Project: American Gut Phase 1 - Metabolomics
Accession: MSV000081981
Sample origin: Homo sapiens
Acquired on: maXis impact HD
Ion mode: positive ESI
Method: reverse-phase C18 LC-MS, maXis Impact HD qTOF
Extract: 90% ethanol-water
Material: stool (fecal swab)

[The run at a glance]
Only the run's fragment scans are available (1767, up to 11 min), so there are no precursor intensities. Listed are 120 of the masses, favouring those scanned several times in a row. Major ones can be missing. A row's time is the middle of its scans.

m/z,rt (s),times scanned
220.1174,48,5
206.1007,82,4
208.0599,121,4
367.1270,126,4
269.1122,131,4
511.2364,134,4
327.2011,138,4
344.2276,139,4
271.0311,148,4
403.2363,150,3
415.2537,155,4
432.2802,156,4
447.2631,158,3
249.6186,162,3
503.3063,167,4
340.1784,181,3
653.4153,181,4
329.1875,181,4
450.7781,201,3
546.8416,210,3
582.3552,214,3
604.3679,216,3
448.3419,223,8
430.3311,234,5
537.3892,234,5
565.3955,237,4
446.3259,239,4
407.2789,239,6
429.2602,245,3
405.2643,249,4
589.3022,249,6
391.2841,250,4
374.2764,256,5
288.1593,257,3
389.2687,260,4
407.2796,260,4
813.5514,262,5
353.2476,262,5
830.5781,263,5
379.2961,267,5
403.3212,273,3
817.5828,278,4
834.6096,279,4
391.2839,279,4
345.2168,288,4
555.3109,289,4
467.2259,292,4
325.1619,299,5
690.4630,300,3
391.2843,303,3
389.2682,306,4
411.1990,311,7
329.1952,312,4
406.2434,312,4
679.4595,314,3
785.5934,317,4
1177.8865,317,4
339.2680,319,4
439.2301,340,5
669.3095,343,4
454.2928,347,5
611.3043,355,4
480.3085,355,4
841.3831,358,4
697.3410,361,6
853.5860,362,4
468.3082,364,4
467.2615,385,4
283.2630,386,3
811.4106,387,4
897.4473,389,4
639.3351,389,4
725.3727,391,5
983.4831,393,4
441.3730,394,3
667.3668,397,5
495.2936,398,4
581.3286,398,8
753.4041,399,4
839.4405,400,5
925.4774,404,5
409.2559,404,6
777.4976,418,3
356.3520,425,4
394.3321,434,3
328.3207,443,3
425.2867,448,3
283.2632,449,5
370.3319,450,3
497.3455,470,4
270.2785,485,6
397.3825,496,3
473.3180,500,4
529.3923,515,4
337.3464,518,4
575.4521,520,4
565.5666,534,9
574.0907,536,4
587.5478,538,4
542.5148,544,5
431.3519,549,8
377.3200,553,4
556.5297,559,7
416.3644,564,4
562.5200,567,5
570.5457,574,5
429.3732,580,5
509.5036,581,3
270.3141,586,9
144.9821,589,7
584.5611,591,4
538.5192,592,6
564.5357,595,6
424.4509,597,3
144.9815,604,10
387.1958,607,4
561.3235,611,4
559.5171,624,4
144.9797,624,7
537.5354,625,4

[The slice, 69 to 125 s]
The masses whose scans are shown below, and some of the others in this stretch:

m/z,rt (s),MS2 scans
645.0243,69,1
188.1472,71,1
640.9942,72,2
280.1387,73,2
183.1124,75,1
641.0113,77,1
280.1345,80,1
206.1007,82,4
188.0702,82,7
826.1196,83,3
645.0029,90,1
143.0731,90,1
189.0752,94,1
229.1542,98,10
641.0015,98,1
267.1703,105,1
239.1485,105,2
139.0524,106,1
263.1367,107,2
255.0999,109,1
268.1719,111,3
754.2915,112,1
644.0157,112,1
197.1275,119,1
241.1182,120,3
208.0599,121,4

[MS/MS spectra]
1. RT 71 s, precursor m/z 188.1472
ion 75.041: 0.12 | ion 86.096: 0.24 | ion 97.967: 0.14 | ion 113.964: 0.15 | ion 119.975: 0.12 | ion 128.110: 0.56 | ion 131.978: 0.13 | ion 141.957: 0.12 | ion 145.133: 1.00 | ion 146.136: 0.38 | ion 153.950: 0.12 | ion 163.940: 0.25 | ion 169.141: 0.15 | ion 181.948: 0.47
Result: Low-mass fragments fit 86.096 C5H12N+. Commonly read as 86.096 (leucine or isoleucine immonium), though other structures fit.

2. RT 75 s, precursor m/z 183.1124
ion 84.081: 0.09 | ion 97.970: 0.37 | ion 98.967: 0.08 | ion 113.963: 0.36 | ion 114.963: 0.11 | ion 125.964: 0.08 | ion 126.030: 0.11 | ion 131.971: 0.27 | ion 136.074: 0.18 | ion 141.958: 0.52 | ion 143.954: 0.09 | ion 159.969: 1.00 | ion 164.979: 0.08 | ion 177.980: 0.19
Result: Ion formula probably C9H15N2O2+. This ion alone may not settle the call. Some main peaks are unassigned, so the spectrum may be mixed.

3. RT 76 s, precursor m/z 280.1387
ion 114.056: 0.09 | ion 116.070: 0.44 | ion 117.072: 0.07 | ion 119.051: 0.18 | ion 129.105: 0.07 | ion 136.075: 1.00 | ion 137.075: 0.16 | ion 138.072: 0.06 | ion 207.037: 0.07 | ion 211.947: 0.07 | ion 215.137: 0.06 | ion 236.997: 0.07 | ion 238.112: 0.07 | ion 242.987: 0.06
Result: Candidate ion formulas, none certain: C11H22NO7+, score 0.18. Low-mass fragments fit 116.070 C5H10NO2+.

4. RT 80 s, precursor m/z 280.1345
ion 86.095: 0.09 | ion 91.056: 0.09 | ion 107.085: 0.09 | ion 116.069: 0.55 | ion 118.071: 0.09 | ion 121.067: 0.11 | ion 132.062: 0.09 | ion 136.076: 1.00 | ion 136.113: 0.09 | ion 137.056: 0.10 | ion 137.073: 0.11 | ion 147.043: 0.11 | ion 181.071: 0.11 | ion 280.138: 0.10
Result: C18H18NO2+; most likely C18H17NO2 as [M+H]+. No structure assigned. This scan alone may not settle the call.
Peak assignments: 107.085 = C8H11+ | 136.076 = C8H10NO+ | 147.043 = C9H7O2+

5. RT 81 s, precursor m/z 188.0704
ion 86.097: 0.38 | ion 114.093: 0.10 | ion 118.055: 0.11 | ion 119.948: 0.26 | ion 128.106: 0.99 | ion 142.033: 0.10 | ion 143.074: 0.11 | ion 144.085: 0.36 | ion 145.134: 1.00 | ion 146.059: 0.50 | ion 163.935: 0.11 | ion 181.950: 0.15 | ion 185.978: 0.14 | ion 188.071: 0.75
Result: Composition C11H10NO2+; not identified further. This scan alone may not settle the call.

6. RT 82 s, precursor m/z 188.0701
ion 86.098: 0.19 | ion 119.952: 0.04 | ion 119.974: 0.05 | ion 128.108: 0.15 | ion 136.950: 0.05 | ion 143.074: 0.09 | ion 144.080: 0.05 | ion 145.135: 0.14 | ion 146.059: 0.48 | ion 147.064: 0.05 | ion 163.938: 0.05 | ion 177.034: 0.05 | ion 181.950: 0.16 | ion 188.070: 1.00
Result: Composition C11H10NO2+; not identified further.

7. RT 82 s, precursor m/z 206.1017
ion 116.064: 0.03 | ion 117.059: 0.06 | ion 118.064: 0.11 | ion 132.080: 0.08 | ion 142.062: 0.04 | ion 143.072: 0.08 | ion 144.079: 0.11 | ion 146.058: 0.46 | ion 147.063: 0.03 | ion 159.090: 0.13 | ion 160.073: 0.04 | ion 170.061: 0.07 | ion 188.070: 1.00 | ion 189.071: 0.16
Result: No annotation.

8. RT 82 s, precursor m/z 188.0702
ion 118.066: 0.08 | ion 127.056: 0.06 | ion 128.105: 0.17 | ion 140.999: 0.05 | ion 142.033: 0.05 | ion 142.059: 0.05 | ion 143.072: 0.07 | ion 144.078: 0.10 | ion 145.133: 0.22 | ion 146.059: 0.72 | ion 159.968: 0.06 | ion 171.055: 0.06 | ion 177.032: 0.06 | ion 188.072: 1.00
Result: Neutral losses: C2H2O to 146.059.

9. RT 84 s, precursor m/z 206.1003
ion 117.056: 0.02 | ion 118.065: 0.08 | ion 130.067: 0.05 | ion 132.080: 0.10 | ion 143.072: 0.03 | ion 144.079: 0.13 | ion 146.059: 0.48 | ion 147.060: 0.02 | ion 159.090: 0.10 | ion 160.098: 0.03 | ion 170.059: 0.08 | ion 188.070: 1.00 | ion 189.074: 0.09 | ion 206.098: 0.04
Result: Low-mass fragments fit 132.080 C9H10N+, 118.065 C8H8N+.

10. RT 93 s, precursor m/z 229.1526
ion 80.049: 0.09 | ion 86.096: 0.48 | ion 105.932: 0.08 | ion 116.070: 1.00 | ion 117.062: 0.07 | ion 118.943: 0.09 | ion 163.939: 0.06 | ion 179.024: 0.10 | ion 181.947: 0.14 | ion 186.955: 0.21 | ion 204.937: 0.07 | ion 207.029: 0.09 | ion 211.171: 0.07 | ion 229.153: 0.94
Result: Low-mass fragments fit 116.070 C5H10NO2+, 86.096 C5H12N+. Commonly read as 86.096 (leucine or isoleucine immonium), though other structures fit.

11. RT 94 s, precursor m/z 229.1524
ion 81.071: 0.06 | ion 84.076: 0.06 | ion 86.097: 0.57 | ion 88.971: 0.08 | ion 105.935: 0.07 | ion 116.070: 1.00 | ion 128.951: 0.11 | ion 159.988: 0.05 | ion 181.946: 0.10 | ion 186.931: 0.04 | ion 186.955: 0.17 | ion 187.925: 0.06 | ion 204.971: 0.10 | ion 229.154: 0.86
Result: Low-mass fragments fit 116.070 C5H10NO2+, 86.097 C5H12N+. Commonly read as 86.097 (leucine or isoleucine immonium), though other structures fit.

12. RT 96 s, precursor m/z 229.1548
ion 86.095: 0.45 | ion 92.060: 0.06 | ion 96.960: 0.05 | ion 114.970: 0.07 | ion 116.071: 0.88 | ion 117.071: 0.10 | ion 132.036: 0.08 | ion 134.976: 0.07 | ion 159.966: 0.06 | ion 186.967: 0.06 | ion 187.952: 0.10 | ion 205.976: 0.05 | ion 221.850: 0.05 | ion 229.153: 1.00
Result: C11H21N2O3+; most likely C11H20N2O3 as [M+H]+. No structure assigned. Class: Carboxylic acids and derivatives. This scan alone may not settle the call.
Chance of each structure for C11H20N2O3 [M+H]+: H-Ile-Pro-OH, CCC(C)C(N)C(=O)N1CCCC1C(=O)O, p=9% | Leucylproline, CC(C)CC(N)C(=O)N1CCCC1C(=O)O, p=7% | something else, p=84%
Peak assignments: 116.071 = C5H10NO2+ | 229.153 = C11H21N2O3+ (precursor)

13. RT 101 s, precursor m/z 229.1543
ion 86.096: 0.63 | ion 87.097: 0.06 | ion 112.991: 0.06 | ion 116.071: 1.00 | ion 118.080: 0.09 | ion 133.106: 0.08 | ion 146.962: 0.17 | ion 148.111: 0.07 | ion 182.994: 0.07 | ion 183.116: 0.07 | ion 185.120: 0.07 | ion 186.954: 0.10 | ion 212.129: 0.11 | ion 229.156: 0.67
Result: Candidate ion formulas, none certain: C11H21N2O3+, score 0.71. The first would be C11H20N2O3 as [M+H]+. Under C11H21N2O3+: assigned ions: 148.111 C10H14N+, 116.071 C5H10NO2+, 86.096 C5H12N+.

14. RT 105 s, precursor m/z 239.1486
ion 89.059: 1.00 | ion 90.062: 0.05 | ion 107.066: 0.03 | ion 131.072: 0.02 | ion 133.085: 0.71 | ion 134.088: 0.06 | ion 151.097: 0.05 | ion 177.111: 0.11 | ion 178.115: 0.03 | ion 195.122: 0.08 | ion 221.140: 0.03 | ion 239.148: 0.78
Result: Likely pentaethylene glycol, OCCOCCOCCOCCOCCO (C10H22O6, [M+H]+). This scan alone may not settle the call.
Chance of each structure for C10H22O6 [M+H]+: pentaethylene glycol, OCCOCCOCCOCCOCCO, p=86% | something else, p=14%
Peak assignments: 89.059 = C4H9O2+ (piece *CCOCCO) | 133.085 = C6H13O3+ (piece *CCOCCOCCO) | 151.097 = C6H15O4+ (piece *OCCOCCOCCO) | 177.111 = C8H17O4+ (piece *CCOCCOCCOCCO) | 195.122 = C8H19O5+ | 239.148 = C10H23O6+ (precursor)

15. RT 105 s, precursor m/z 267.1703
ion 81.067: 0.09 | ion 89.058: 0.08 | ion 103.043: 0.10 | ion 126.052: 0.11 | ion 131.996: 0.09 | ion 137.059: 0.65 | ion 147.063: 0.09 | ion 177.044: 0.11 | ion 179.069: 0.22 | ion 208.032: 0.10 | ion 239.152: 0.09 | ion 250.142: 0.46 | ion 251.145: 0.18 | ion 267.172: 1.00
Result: Neutral losses: NH3 to 250.142.

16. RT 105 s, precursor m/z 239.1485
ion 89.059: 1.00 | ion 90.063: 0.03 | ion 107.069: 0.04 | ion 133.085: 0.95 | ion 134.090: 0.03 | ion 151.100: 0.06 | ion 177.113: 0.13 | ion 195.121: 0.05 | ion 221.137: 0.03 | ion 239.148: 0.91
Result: Likely pentaethylene glycol, OCCOCCOCCOCCOCCO (C10H22O6, [M+H]+).
Chance of each structure for C10H22O6 [M+H]+: pentaethylene glycol, OCCOCCOCCOCCOCCO, p=75% | something else, p=25%
Peak assignments: 89.059 = C4H9O2+ (piece *CCOCCO) | 133.085 = C6H13O3+ (piece *CCOCCOCCO) | 195.121 = C8H19O5+ | 239.148 = C10H23O6+ (precursor)

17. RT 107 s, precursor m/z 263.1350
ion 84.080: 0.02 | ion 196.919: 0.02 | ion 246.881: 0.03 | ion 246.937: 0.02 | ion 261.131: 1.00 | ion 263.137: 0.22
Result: Ion formula probably C12H20N2NaO3+. This ion alone may not settle the call.

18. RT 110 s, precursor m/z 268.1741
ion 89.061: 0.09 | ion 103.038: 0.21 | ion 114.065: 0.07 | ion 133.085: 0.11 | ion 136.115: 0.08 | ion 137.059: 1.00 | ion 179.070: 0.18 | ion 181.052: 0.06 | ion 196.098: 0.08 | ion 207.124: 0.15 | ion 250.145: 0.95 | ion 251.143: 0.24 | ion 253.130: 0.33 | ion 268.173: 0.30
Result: Ion formula probably C14H23N2O3+. What was isolated is the M+1 isotope of that ion.

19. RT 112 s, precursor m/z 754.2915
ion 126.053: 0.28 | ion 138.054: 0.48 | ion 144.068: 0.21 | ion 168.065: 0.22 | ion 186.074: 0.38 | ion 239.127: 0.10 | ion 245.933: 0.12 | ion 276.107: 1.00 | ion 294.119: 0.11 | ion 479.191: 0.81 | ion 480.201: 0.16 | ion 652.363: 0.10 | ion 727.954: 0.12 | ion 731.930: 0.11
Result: Ion formula probably C35H48NO17+.
Peak assignments: 138.054 = C7H8NO2+ | 168.065 = C8H10NO3+ | 239.127 = C13H19O4+ | 276.107 = C11H18NO7+ | 294.119 = C11H20NO8+ | 479.191 = C24H31O10+ | 480.201 = C27H30NO7+

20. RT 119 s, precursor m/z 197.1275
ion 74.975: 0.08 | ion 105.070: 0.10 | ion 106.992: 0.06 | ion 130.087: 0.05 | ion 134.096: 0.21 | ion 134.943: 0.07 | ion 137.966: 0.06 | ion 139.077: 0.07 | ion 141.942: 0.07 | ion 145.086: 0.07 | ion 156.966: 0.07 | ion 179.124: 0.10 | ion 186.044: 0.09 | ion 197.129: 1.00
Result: Low-mass fragments fit 134.096 C9H12N+, 130.087 C6H12NO2+, 105.070 C8H9+.

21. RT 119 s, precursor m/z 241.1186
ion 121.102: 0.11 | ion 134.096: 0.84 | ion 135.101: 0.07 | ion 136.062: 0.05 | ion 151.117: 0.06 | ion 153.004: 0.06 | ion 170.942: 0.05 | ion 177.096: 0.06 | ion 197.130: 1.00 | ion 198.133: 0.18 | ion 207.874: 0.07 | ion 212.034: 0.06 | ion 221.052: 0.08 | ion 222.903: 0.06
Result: Composition C11H17N2O4+; not identified further. This scan alone may not settle the call.

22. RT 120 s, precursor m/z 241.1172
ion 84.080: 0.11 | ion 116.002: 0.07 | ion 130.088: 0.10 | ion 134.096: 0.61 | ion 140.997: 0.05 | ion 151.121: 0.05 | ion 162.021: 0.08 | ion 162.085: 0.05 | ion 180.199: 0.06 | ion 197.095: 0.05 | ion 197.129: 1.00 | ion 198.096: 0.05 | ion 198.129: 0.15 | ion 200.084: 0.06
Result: Ion formula probably C11H17N2O4+. This scan alone may not settle the call.

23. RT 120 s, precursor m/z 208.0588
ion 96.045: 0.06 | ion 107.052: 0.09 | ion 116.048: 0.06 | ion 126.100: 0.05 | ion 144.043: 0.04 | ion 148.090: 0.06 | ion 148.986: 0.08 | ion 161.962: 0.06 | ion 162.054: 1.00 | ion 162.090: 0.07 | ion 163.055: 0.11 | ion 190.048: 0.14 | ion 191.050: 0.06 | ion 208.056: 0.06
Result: Neutral losses: H2O to 190.048, CH2O2 to 162.054.

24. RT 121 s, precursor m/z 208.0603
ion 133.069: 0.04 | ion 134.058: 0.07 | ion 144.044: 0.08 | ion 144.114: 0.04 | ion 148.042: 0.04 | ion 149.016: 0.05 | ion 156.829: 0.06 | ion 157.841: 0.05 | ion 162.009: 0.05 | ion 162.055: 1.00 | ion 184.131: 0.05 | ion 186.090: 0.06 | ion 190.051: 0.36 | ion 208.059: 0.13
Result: C10H10NO4+; most likely C10H9NO4 as [M+H]+. No structure assigned. This scan alone may not settle the call.
Peak assignments: 144.044 = C9H6NO+ | 162.055 = C9H8NO2+ | 208.059 = C10H10NO4+ (precursor)

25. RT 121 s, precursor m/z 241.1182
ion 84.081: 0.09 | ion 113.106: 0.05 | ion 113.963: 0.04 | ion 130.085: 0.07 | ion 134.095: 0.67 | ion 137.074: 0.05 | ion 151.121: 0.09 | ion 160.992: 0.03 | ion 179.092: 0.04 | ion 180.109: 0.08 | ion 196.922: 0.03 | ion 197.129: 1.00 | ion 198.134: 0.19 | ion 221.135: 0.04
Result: Composition C11H17N2O4+; not identified further. This scan alone may not settle the call.

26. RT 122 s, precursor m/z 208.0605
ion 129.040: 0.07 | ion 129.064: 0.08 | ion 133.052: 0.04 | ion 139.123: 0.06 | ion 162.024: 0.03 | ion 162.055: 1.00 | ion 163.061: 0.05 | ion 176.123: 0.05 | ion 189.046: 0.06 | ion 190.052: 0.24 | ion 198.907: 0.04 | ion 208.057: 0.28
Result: C10H10NO4+; most likely C10H9NO4 as [M+H]+. No structure assigned. This scan alone may not settle the call.
Peak assignments: 162.055 = C9H8NO2+

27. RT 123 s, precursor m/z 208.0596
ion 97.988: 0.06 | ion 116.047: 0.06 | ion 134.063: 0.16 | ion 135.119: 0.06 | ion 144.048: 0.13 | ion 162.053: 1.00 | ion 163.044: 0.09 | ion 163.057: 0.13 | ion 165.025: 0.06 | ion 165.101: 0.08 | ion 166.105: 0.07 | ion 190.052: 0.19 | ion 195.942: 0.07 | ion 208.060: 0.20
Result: Composition C10H10NO4+; not identified further. This scan alone may not settle the call.

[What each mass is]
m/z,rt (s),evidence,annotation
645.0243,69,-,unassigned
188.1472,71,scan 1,unassigned
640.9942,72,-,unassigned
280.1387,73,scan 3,unassigned
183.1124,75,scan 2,tentatively C9H15N2O2+ (the spectrum may be mixed)
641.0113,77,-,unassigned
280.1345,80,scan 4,probably C18H17NO2 [M+H]+
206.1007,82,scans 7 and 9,unassigned
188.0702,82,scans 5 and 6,probably C11H10NO2+
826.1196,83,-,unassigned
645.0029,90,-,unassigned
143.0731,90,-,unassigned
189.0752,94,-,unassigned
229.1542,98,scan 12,probably C11H20N2O3 [M+H]+
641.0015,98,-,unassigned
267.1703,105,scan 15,unassigned
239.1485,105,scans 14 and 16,"likely pentaethylene glycol, C10H22O6 [M+H]+, usually a lab contaminant"
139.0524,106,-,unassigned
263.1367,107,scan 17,tentatively C12H20N2NaO3+
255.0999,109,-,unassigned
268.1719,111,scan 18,perhaps an isotope peak of C14H23N2O3+
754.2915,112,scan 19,tentatively C35H48NO17+
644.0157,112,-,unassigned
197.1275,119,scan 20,unassigned
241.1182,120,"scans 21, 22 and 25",probably C11H17N2O4+
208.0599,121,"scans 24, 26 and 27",probably C10H9NO4 [M+H]+